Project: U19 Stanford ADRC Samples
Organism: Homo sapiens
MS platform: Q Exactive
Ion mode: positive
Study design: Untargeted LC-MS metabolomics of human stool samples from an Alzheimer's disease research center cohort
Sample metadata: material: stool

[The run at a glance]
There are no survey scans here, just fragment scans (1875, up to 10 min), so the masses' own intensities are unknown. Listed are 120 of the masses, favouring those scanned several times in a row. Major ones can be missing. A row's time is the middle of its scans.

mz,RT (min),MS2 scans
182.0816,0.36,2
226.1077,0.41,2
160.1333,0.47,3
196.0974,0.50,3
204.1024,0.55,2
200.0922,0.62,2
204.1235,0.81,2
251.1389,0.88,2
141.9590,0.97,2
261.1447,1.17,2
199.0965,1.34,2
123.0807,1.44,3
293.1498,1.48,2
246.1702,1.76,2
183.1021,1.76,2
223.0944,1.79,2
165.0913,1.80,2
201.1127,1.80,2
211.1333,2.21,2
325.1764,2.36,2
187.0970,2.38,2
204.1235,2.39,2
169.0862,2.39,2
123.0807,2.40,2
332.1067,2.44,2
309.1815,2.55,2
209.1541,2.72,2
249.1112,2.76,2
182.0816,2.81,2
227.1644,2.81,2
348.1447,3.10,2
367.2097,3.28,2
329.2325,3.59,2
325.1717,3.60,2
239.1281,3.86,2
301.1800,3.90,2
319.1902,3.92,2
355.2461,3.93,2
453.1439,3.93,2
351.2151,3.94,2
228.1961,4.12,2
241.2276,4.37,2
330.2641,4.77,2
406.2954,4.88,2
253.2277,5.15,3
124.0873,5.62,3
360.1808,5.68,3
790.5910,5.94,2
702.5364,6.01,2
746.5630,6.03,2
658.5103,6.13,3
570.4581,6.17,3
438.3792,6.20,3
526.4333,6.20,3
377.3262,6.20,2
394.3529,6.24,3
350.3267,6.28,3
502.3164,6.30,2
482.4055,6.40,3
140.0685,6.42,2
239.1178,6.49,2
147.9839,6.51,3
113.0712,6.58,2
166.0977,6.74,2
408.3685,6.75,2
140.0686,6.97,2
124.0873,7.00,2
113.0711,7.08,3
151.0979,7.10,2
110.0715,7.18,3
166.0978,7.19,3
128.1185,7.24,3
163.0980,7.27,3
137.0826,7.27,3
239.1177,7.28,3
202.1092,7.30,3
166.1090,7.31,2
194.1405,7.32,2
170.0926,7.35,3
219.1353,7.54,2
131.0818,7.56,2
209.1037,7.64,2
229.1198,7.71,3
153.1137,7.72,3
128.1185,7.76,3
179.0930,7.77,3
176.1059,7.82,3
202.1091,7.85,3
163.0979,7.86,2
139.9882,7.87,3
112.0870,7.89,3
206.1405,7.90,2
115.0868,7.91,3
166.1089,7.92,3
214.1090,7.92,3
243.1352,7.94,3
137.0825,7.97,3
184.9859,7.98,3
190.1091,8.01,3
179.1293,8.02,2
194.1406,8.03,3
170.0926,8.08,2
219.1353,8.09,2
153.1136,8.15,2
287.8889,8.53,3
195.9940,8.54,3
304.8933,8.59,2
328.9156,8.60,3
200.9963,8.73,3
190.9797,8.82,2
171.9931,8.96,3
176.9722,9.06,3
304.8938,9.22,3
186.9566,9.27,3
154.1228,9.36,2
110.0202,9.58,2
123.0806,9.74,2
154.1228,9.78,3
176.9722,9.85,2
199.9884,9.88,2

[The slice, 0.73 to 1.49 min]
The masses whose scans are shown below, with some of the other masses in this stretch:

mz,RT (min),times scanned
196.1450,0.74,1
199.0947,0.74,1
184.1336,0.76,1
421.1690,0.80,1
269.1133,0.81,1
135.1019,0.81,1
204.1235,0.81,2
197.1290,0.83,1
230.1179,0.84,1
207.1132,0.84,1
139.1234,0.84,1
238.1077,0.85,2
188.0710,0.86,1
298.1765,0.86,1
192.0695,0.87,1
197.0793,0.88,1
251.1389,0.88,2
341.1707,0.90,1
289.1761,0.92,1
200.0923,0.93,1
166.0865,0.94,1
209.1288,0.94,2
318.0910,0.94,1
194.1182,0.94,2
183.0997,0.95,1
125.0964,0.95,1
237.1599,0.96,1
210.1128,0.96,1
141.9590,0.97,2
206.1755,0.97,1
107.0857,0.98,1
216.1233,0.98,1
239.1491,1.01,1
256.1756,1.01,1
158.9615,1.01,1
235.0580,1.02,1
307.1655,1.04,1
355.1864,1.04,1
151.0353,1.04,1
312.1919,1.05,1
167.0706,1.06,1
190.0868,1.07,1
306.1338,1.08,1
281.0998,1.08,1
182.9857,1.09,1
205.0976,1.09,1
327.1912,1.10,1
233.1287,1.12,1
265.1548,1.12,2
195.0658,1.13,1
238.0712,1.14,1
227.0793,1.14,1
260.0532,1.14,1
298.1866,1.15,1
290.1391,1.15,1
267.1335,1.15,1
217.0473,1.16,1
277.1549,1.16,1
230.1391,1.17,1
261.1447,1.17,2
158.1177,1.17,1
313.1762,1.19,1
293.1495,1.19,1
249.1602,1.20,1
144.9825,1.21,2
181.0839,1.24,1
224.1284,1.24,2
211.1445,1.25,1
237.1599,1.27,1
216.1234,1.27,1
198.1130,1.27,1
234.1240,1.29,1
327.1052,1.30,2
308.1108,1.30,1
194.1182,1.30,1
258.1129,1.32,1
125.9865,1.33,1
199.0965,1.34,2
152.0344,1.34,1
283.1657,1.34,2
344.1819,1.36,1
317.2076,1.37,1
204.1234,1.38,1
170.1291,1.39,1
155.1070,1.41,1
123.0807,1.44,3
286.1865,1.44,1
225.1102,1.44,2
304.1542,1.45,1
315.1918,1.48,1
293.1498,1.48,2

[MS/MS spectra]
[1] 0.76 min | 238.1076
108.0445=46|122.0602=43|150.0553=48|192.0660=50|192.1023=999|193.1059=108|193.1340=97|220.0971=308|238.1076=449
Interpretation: Likely formula C12H15NO4 ([M+H]+, ion C12H16NO4+). (p = 0.95). Class: Carboxylic acids and derivatives.
Peaks:
  m/z 238.1076 precursor
  m/z 220.0971 C12H14NO3+
  m/z 192.1023 C11H14NO2+
  m/z 192.0660 C10H10NO3+
  m/z 150.0553 C8H8NO2+
  m/z 122.0602 C7H8NO+
  m/z 108.0445 C6H6NO+

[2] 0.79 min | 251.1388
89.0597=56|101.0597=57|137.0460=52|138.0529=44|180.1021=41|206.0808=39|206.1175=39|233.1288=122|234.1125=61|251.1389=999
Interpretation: Ion formula probably C13H19N2O3+. (p = 0.81).
Peaks:
  m/z 251.1389 precursor
  m/z 234.1125 C13H16NO3+
  m/z 233.1288 C13H17N2O2+
  m/z 206.1175 C12H16NO2+
  m/z 206.0808 C11H12NO3+
  m/z 180.1021 C10H14NO2+
  m/z 101.0597 C5H9O2+

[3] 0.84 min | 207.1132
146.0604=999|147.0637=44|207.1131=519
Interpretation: Ion formula C11H15N2O2+; adduct and structure open. (p = 0.96).
Peaks:
  m/z 207.1131 precursor
  m/z 146.0604 C9H8NO+

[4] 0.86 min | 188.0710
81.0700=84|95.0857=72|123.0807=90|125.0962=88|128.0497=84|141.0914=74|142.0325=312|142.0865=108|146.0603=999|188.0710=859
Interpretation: Ion formula probably C11H10NO2+. (p = 0.87).
Peaks:
  m/z 188.0710 precursor
  m/z 146.0603 C9H8NO+
  m/z 128.0497 C9H6N+

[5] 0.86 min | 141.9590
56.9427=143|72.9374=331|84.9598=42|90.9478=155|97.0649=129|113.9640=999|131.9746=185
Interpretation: Reads as inorganic or metal-containing ion. (p = 0.80)

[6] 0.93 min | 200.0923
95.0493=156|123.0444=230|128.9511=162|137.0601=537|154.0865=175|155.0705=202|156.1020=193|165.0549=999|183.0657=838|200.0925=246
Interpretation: Ion formula C9H14NO4+; adduct and structure open. (p = 0.95).
Peaks:
  m/z 200.0925 precursor
  m/z 183.0657 C9H11O4+
  m/z 165.0549 C9H9O3+
  m/z 156.1020 C8H14NO2+
  m/z 155.0705 C8H11O3+
  m/z 154.0865 C8H12NO2+
  m/z 137.0601 C8H9O2+
  m/z 123.0444 C7H7O2+
  m/z 95.0493 C6H7O+

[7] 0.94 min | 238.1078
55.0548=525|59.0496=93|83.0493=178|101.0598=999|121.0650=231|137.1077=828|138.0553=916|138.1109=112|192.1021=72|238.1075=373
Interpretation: Ion formula C12H16NO4+; adduct and structure open. (p = 0.99).
Peaks:
  m/z 238.1075 precursor
  m/z 192.1021 C11H14NO2+
  m/z 138.0553 C7H8NO2+
  m/z 121.0650 C8H9O+
  m/z 101.0598 C5H9O2+
  m/z 83.0493 C5H7O+
  m/z 59.0496 C3H7O+
  m/z 55.0548 C4H7+

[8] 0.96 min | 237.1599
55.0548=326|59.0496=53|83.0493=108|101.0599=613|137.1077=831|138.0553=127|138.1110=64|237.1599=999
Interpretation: Ion formula C13H21N2O2+; adduct and structure open. (p = 0.99).
Peaks:
  m/z 237.1599 precursor
  m/z 138.0553 C7H8NO2+
  m/z 137.1077 C8H13N2+
  m/z 101.0599 C5H9O2+
  m/z 83.0493 C5H7O+
  m/z 59.0496 C3H7O+
  m/z 55.0548 C4H7+

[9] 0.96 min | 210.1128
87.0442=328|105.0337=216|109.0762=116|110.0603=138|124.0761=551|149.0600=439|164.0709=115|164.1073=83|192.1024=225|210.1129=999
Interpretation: Likely formula C11H15NO3 ([M+H]+, ion C11H16NO3+). (p = 1.00).
Peaks:
  m/z 210.1129 precursor
  m/z 192.1024 C11H14NO2+
  m/z 164.1073 C10H14NO+
  m/z 164.0709 C9H10NO2+
  m/z 149.0600 C9H9O2+
  m/z 124.0761 C7H10NO+
  m/z 110.0603 C6H8NO+
  m/z 105.0337 C7H5O+
  m/z 87.0442 C4H7O2+
Ranked candidates for C11H15NO3 [M+H]+:
  0.16 p-Lactophenetide, CCOc1ccc(NC(=O)C(C)O)cc1
  0.09 4-(4-methoxyanilino)butanoic acid, COc1ccc(NCCCC(=O)O)cc1
  0.03 2-(2,6-dimethyl-4-oxo-1-pyridinyl)butanoic acid, CCC(C(=O)O)n1c(C)cc(=O)cc1C
  0.72 not listed

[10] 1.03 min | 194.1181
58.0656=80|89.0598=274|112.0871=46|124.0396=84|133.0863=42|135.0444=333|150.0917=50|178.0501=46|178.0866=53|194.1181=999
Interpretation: Ion formula C11H16NO2+; adduct and structure open. (p = 0.97).
Peaks:
  m/z 194.1181 precursor
  m/z 178.0866 C10H12NO2+
  m/z 150.0917 C9H12NO+
  m/z 135.0444 C8H7O2+
  m/z 124.0396 C6H6NO2+
  m/z 58.0656 C3H8N+

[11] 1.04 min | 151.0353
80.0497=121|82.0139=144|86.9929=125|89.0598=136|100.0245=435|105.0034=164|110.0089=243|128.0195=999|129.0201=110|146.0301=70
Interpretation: Likely magnesium adduct ion: MgC5H7N2O2+. (p = 0.79)

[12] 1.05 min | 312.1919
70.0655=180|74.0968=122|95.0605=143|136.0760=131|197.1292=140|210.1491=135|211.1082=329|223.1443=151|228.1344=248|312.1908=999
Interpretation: Ion formula probably C15H26N3O4+. (p = 0.60).
Peaks:
  m/z 312.1908 precursor
  m/z 228.1344 C10H18N3O3+
  m/z 223.1443 C12H19N2O2+
  m/z 211.1082 C10H15N2O3+
  m/z 210.1491 C12H20NO2+
  m/z 197.1292 C10H17N2O2+
  m/z 136.0760 C8H10NO+
  m/z 95.0605 C5H7N2+
  m/z 74.0968 C4H12N+
  m/z 70.0655 C4H8N+
Ranked candidates for C15H25N3O4 [M+H]+:
  0.31 Val-pro-pro, CC(C)C(N)C(=O)N1CCCC1C(=O)N1CCCC1C(=O)O
  0.03 Pro-Val-Pro, CC(C)C(NC(=O)C1CCCN1)C(=O)N1CCCC1C(=O)O
  0.66 not listed

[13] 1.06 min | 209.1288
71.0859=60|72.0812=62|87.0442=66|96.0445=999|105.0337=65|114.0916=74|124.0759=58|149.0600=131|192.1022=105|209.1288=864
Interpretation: Ion formula C11H17N2O2+; adduct and structure open. (p = 0.98).
Peaks:
  m/z 209.1288 precursor
  m/z 192.1022 C11H14NO2+
  m/z 149.0600 C9H9O2+
  m/z 124.0759 C7H10NO+
  m/z 114.0916 C6H12NO+
  m/z 105.0337 C7H5O+
  m/z 96.0445 C5H6NO+
  m/z 87.0442 C4H7O2+
  m/z 72.0812 C4H10N+
  m/z 71.0859 C5H11+

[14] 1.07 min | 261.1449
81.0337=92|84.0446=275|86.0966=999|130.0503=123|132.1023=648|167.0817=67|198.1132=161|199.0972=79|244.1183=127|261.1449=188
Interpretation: Formula C11H20N2O5, ion [M+H]+. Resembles gamma-Glutamylleucine (CC(C)CC(NC(=O)CCC(N)C(=O)O)C(=O)O) but not peak for peak; possibly an isomer. (Carboxylic acids and derivatives).
Peaks:
  m/z 261.1449 precursor
  m/z 244.1183 C11H18NO5+
  m/z 198.1132 C10H16NO3+
  m/z 132.1023 C6H14NO2+
  m/z 130.0503 C5H8NO3+
  m/z 86.0966 C5H12N+
  m/z 84.0446 C4H6NO+

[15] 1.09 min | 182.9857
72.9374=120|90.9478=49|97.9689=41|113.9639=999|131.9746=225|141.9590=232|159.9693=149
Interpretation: Reads as inorganic or metal-containing ion. (p = 0.80)

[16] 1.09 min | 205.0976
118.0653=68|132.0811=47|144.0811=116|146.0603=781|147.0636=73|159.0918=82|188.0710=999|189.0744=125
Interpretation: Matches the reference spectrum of Tryptophan. Formula C11H12N2O2, ion [M+H]+, structure NC(Cc1c[nH]c2ccccc12)C(=O)O. The spectrum does not separate it from O=C(O)CNCc1c[nH]c2ccccc12. Belongs to Indoles and derivatives.
Peaks:
  m/z 188.0710 C11H10NO2+
  m/z 159.0918 C10H11N2+
  m/z 146.0603 C9H8NO+
  m/z 144.0811 C10H10N+
  m/z 132.0811 C9H10N+
  m/z 118.0653 C8H8N+

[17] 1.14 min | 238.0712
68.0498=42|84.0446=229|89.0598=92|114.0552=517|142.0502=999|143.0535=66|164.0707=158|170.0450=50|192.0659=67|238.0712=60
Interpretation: [M+H]+ of C11H11NO5; best candidate, uncertain: O=C(CN1C(=O)CCC1C(=O)O)c1ccco1. (p = 0.70). Class: Carboxylic acids and derivatives.
Peaks:
  m/z 238.0712 precursor
  m/z 192.0659 C10H10NO3+
  m/z 170.0450 C7H8NO4+
  m/z 164.0707 C9H10NO2+
  m/z 142.0502 C6H8NO3+
  m/z 114.0552 C5H8NO2+
  m/z 84.0446 C4H6NO+
  m/z 68.0498 C4H6N+
Ranked candidates for C11H11NO5 [M+H]+:
  0.70 O=C(CN1C(=O)CCC1C(=O)O)c1ccco1
  0.30 not listed

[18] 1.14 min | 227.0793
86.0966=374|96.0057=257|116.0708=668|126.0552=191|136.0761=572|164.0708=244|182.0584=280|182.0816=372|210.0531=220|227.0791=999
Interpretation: Comes out with scan 16, and the two masses fit one molecule, C11H12N2O2, as [M+H]+ there and [M+Na]+ here. Tentatively Tryptophan, NC(Cc1c[nH]c2ccccc12)C(=O)O or a related isomer (C11H12N2O2, [M+Na]+). A better scan would help confirm this. (p = 0.65).
Peaks:
  m/z 227.0791 precursor
  m/z 210.0531 C11H9NNaO2+
  m/z 182.0816 C10H11N2Na+•
  m/z 182.0584 C10H9NNaO+
  m/z 164.0708 C9H10NO2+
  m/z 136.0761 C8H10NO+
  m/z 126.0552 C6H8NO2+
  m/z 116.0708 C5H10NO2+
  m/z 96.0057 C2H3NNaO2+
Ranked candidates for C11H12N2O2 [M+Na]+:
  0.36 Tryptophan, NC(Cc1c[nH]c2ccccc12)C(=O)O
  0.64 not listed

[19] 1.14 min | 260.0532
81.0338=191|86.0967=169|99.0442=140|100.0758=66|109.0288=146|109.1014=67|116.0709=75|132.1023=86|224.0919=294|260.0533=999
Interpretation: Comes out with scan 17, and the two masses fit one molecule, C11H11NO5, as [M+H]+ there and [M+Na]+ here. That would make the ion C11H11NNaO5+.

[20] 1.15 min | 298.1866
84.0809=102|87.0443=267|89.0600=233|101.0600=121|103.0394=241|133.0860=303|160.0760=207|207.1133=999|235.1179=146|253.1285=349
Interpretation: Ion formula C12H28NO7+; adduct and structure open. A better scan would help confirm this. (p = 0.95).
Peaks:
  m/z 253.1285 C10H21O7+
  m/z 235.1179 C10H19O6+
  m/z 160.0760 C10H10NO+
  m/z 133.0860 C6H13O3+
  m/z 103.0394 C4H7O3+
  m/z 101.0600 C5H9O2+
  m/z 89.0600 C4H9O2+
  m/z 87.0443 C4H7O2+

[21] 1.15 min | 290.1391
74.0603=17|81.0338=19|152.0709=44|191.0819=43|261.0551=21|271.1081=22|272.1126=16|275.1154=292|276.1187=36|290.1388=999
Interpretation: Likely formula C16H19NO4 ([M+H]+, ion C16H20NO4+). (p = 0.71).
Peaks:
  m/z 290.1388 precursor
  m/z 275.1154 C15H17NO4+•
  m/z 152.0709 C8H10NO2+
  m/z 81.0338 C5H5O+
  m/z 74.0603 C3H8NO+

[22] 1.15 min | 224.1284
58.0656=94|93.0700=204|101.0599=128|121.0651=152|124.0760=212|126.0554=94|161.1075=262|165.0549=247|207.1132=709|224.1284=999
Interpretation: Ion formula C12H18NO3+; adduct and structure open. A better scan would help confirm this. (p = 0.94).
Peaks:
  m/z 224.1284 precursor
  m/z 165.0549 C9H9O3+
  m/z 126.0554 C6H8NO2+
  m/z 124.0760 C7H10NO+
  m/z 121.0651 C8H9O+
  m/z 101.0599 C5H9O2+
  m/z 93.0700 C7H9+
  m/z 58.0656 C3H8N+

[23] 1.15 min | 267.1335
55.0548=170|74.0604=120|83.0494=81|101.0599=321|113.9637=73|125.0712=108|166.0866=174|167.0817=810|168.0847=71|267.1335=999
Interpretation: Ion formula probably C13H19N2O4+. (p = 0.69).
Peaks:
  m/z 267.1335 precursor
  m/z 167.0817 C8H11N2O2+
  m/z 166.0866 C9H12NO2+
  m/z 125.0712 C6H9N2O+
  m/z 101.0599 C5H9O2+
  m/z 83.0494 C5H7O+
  m/z 74.0604 C3H8NO+
  m/z 55.0548 C4H7+

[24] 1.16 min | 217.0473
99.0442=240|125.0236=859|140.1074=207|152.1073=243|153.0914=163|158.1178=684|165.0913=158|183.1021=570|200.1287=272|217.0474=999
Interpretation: Ion formula probably C10H10NaO4+. Some main peaks are unassigned, so the spectrum may be mixed.

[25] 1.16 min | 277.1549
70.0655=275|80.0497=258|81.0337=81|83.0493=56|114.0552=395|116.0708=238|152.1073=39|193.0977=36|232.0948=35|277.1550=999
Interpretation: [M]+ of C15H21N2O3; best candidate, uncertain: O=C(O)C1CCCN1C(=O)CCCC[n+]1ccccc1. (p = 0.69). Class: Carboxylic acids and derivatives.
Peaks:
  m/z 277.1550 precursor
  m/z 193.0977 C10H13N2O2+
  m/z 152.1073 C9H14NO+
  m/z 116.0708 C5H10NO2+
  m/z 114.0552 C5H8NO2+
  m/z 83.0493 C5H7O+
  m/z 81.0337 C5H5O+
  m/z 80.0497 C5H6N+
  m/z 70.0655 C4H8N+
Ranked candidates for C15H21N2O3 [M]+:
  0.69 O=C(O)C1CCCN1C(=O)CCCC[n+]1ccccc1
  0.31 not listed

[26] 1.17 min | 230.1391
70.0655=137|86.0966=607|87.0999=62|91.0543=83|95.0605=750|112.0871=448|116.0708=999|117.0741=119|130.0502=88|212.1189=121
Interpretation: Likely formula C11H19NO4 ([M+H]+, ion C11H20NO4+). (p = 0.83). Class: Carboxylic acids and derivatives.
Peaks:
  m/z 130.0502 C5H8NO3+
  m/z 116.0708 C5H10NO2+
  m/z 91.0543 C7H7+
  m/z 86.0966 C5H12N+
  m/z 70.0655 C4H8N+

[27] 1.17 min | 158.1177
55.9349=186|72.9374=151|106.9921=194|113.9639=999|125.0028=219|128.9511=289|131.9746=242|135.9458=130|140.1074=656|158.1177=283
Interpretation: Ion formula C8H16NO2+; adduct and structure open. Some main peaks are unassigned, so the spectrum may be mixed.

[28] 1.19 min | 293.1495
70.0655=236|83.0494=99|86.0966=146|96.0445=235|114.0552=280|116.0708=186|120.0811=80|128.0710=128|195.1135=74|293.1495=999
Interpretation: Ion formula probably C15H21N2O4+. (p = 0.63).
Peaks:
  m/z 293.1495 precursor
  m/z 195.1135 C10H15N2O2+
  m/z 128.0710 C6H10NO2+
  m/z 120.0811 C8H10N+
  m/z 116.0708 C5H10NO2+
  m/z 114.0552 C5H8NO2+
  m/z 96.0445 C5H6NO+
  m/z 86.0966 C5H12N+
  m/z 83.0494 C5H7O+
  m/z 70.0655 C4H8N+

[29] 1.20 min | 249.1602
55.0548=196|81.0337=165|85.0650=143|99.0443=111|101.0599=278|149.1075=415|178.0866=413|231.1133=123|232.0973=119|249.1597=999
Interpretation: Ion formula probably C14H21N2O2+. (p = 0.83).
Peaks:
  m/z 249.1597 precursor
  m/z 178.0866 C10H12NO2+
  m/z 149.1075 C9H13N2+
  m/z 101.0599 C5H9O2+
  m/z 99.0443 C5H7O2+
  m/z 85.0650 C5H9O+
  m/z 81.0337 C5H5O+
  m/z 55.0548 C4H7+

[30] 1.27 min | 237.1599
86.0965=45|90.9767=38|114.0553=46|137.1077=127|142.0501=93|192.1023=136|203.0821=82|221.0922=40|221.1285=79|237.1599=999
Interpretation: Ion formula probably C13H21N2O2+. A better scan would help confirm this. (p = 0.81).
Peaks:
  m/z 237.1599 precursor
  m/z 221.1285 C12H17N2O2+
  m/z 192.1023 C11H14NO2+
  m/z 137.1077 C8H13N2+
  m/z 114.0553 C5H8NO2+
  m/z 86.0965 C5H12N+

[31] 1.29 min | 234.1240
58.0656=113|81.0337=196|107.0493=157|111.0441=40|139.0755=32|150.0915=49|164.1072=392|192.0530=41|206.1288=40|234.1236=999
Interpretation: Ion formula C12H16N3O2+; adduct and structure open. (p = 0.94).
Peaks:
  m/z 234.1236 precursor
  m/z 206.1288 C11H16N3O+
  m/z 164.1072 C10H14NO+
  m/z 150.0915 C9H12NO+
  m/z 139.0755 C8H11O2+
  m/z 111.0441 C6H7O2+
  m/z 107.0493 C7H7O+
  m/z 81.0337 C5H5O+
  m/z 58.0656 C3H8N+

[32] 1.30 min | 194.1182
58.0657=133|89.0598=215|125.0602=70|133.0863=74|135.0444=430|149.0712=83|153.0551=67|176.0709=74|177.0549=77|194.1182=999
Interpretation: Likely formula C11H15NO2 ([M+H]+, ion C11H16NO2+). (p = 0.82).
Peaks:
  m/z 194.1182 precursor
  m/z 135.0444 C8H7O2+
  m/z 125.0602 C7H9O2+
  m/z 58.0657 C3H8N+

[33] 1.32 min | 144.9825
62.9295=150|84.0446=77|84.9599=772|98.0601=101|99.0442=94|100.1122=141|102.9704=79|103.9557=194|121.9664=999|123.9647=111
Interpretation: Reads as inorganic or metal-containing ion. A better scan would help confirm this. (p = 0.78)

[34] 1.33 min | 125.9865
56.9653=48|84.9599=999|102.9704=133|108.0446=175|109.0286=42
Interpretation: Likely calcium adduct ion: CaC3H4NO2+. (p = 0.65)

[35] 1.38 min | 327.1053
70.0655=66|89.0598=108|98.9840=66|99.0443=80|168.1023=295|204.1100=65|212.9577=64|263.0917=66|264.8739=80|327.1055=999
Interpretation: Low-mass fragments fit 99.0443 C5H7O2+, 89.0598 C4H9O2+, 70.0655 C4H8N+.

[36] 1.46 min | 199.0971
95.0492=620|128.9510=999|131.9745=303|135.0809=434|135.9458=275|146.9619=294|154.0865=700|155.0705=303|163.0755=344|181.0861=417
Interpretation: Likely formula C10H14O4 ([M+H]+, ion C10H15O4+). (p = 0.78).
Peaks:
  m/z 181.0861 C10H13O3+
  m/z 163.0755 C10H11O2+
  m/z 155.0705 C8H11O3+
  m/z 135.0809 C9H11O+
  m/z 95.0492 C6H7O+

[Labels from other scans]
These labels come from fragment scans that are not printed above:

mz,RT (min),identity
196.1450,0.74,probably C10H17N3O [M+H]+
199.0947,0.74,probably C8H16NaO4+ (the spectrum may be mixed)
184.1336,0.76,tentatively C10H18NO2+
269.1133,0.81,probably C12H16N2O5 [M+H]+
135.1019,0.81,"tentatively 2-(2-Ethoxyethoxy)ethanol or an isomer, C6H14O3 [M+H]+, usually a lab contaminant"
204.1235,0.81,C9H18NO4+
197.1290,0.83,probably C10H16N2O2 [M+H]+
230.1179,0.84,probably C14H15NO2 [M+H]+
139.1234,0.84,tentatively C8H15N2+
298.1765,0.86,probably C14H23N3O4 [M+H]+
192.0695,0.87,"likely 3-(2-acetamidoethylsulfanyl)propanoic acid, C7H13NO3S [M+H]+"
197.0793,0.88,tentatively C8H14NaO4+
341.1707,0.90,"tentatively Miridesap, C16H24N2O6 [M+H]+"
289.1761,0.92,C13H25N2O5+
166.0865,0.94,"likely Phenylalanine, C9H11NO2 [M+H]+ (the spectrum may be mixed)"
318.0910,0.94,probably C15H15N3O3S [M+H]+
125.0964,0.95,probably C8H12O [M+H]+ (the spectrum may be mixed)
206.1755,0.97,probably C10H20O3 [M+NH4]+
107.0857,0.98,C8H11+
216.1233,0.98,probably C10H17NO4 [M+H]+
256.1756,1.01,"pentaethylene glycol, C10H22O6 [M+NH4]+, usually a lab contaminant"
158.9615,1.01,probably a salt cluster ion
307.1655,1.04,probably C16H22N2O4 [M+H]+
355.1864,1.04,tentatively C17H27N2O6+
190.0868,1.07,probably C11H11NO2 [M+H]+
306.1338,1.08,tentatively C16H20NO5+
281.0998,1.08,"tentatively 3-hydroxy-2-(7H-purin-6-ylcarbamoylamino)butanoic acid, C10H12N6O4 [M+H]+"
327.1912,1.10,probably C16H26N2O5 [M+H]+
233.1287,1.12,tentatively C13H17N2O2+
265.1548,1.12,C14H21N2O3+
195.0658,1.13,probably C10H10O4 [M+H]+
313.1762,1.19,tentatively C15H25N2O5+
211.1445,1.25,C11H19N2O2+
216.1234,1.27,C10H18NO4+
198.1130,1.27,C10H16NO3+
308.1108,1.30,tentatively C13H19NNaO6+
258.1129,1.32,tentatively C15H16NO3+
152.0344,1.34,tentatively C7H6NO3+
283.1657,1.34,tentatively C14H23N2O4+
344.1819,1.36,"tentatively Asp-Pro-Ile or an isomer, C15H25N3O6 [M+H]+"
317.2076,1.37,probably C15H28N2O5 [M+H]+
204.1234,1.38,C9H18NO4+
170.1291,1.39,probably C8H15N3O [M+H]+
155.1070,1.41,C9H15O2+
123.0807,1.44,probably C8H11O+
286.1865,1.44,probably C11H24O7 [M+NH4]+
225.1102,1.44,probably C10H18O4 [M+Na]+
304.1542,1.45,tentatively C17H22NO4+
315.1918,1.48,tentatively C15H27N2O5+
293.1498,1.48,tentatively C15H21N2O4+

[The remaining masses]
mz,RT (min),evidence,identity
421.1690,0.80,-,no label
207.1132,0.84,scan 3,C11H15N2O2+
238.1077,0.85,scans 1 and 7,probably C12H15NO4 [M+H]+
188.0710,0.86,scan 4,tentatively C11H10NO2+
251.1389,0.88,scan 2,tentatively C13H19N2O3+
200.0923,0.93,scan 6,C9H14NO4+
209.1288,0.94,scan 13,C11H17N2O2+
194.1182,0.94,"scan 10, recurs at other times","C11H16NO2+ (perhaps background, or a peak's tail)"
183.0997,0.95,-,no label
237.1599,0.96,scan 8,C13H21N2O2+
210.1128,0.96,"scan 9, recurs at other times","probably C11H15NO3 [M+H]+ (perhaps background, or a peak's tail)"
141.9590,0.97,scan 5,probably an inorganic or metal-containing ion
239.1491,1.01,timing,"probably [M+H]+ of the molecule that gives 256.1756 (pentaethylene glycol), usually a lab contaminant"
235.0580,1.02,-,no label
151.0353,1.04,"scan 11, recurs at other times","probably a magnesium adduct ion (perhaps background, or a peak's tail)"
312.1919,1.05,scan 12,tentatively C15H26N3O4+
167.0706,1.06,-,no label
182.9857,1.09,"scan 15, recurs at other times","probably an inorganic or metal-containing ion (perhaps background, or a peak's tail)"
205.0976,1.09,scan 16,"putatively Tryptophan or an isomer, C11H12N2O2 [M+H]+"
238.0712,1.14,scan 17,"tentatively O=C(CN1C(=O)CCC1C(=O)O)c1ccco1, C11H11NO5 [M+H]+"
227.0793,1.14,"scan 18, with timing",probably [M+Na]+ of the molecule that gives 205.0976 (putatively Tryptophan or an isomer)
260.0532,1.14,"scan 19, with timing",probably [M+Na]+ of the molecule that gives 238.0712 (tentatively O=C(CN1C(=O)CCC1C(=O)O)c1ccco1)
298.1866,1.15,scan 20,probably C12H28NO7+
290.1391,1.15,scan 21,probably C16H19NO4 [M+H]+
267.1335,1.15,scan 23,tentatively C13H19N2O4+
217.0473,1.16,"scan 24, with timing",probably [M+Na]+ of the molecule that gives 195.0658 (C10H10O4)
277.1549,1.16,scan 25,"tentatively O=C(O)C1CCCN1C(=O)CCCC[n+]1ccccc1, C15H21N2O3 [M]+"
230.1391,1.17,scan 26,probably C11H19NO4 [M+H]+
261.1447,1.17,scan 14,"tentatively gamma-Glutamylleucine or an isomer, C11H20N2O5 [M+H]+"
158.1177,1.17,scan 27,probably C8H16NO2+ (the spectrum may be mixed)
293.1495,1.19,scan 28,tentatively C15H21N2O4+
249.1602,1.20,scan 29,tentatively C14H21N2O2+
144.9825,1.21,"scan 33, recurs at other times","probably an inorganic or metal-containing ion (perhaps background, or a peak's tail)"
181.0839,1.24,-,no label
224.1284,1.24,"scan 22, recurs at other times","probably C12H18NO3+ (perhaps background, or a peak's tail)"
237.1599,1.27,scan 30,tentatively C13H21N2O2+
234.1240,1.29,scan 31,C12H16N3O2+
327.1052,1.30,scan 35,no label
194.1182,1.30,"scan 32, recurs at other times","probably C11H15NO2 [M+H]+ (perhaps background, or a peak's tail)"
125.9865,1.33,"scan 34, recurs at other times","probably a calcium adduct ion (perhaps background, or a peak's tail)"
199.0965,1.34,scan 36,probably C10H14O4 [M+H]+

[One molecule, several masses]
- At 1.01 min, 2 masses probably come from one molecule, pentaethylene glycol (C10H22O6), usually a lab contaminant: 256.1756 [M+NH4]+ and 239.1491 [M+H]+.
- At 1.09 min, 2 masses probably come from one molecule, putatively Tryptophan or an isomer (C11H12N2O2): 205.0976 [M+H]+ and 227.0793 [M+Na]+.
- At 1.13 min, 2 masses probably come from one molecule, C10H10O4: 195.0658 [M+H]+ and 217.0473 [M+Na]+.
- At 1.14 min, 2 masses probably come from one molecule, tentatively O=C(CN1C(=O)CCC1C(=O)O)c1ccco1 (C11H11NO5): 238.0712 [M+H]+ and 260.0532 [M+Na]+.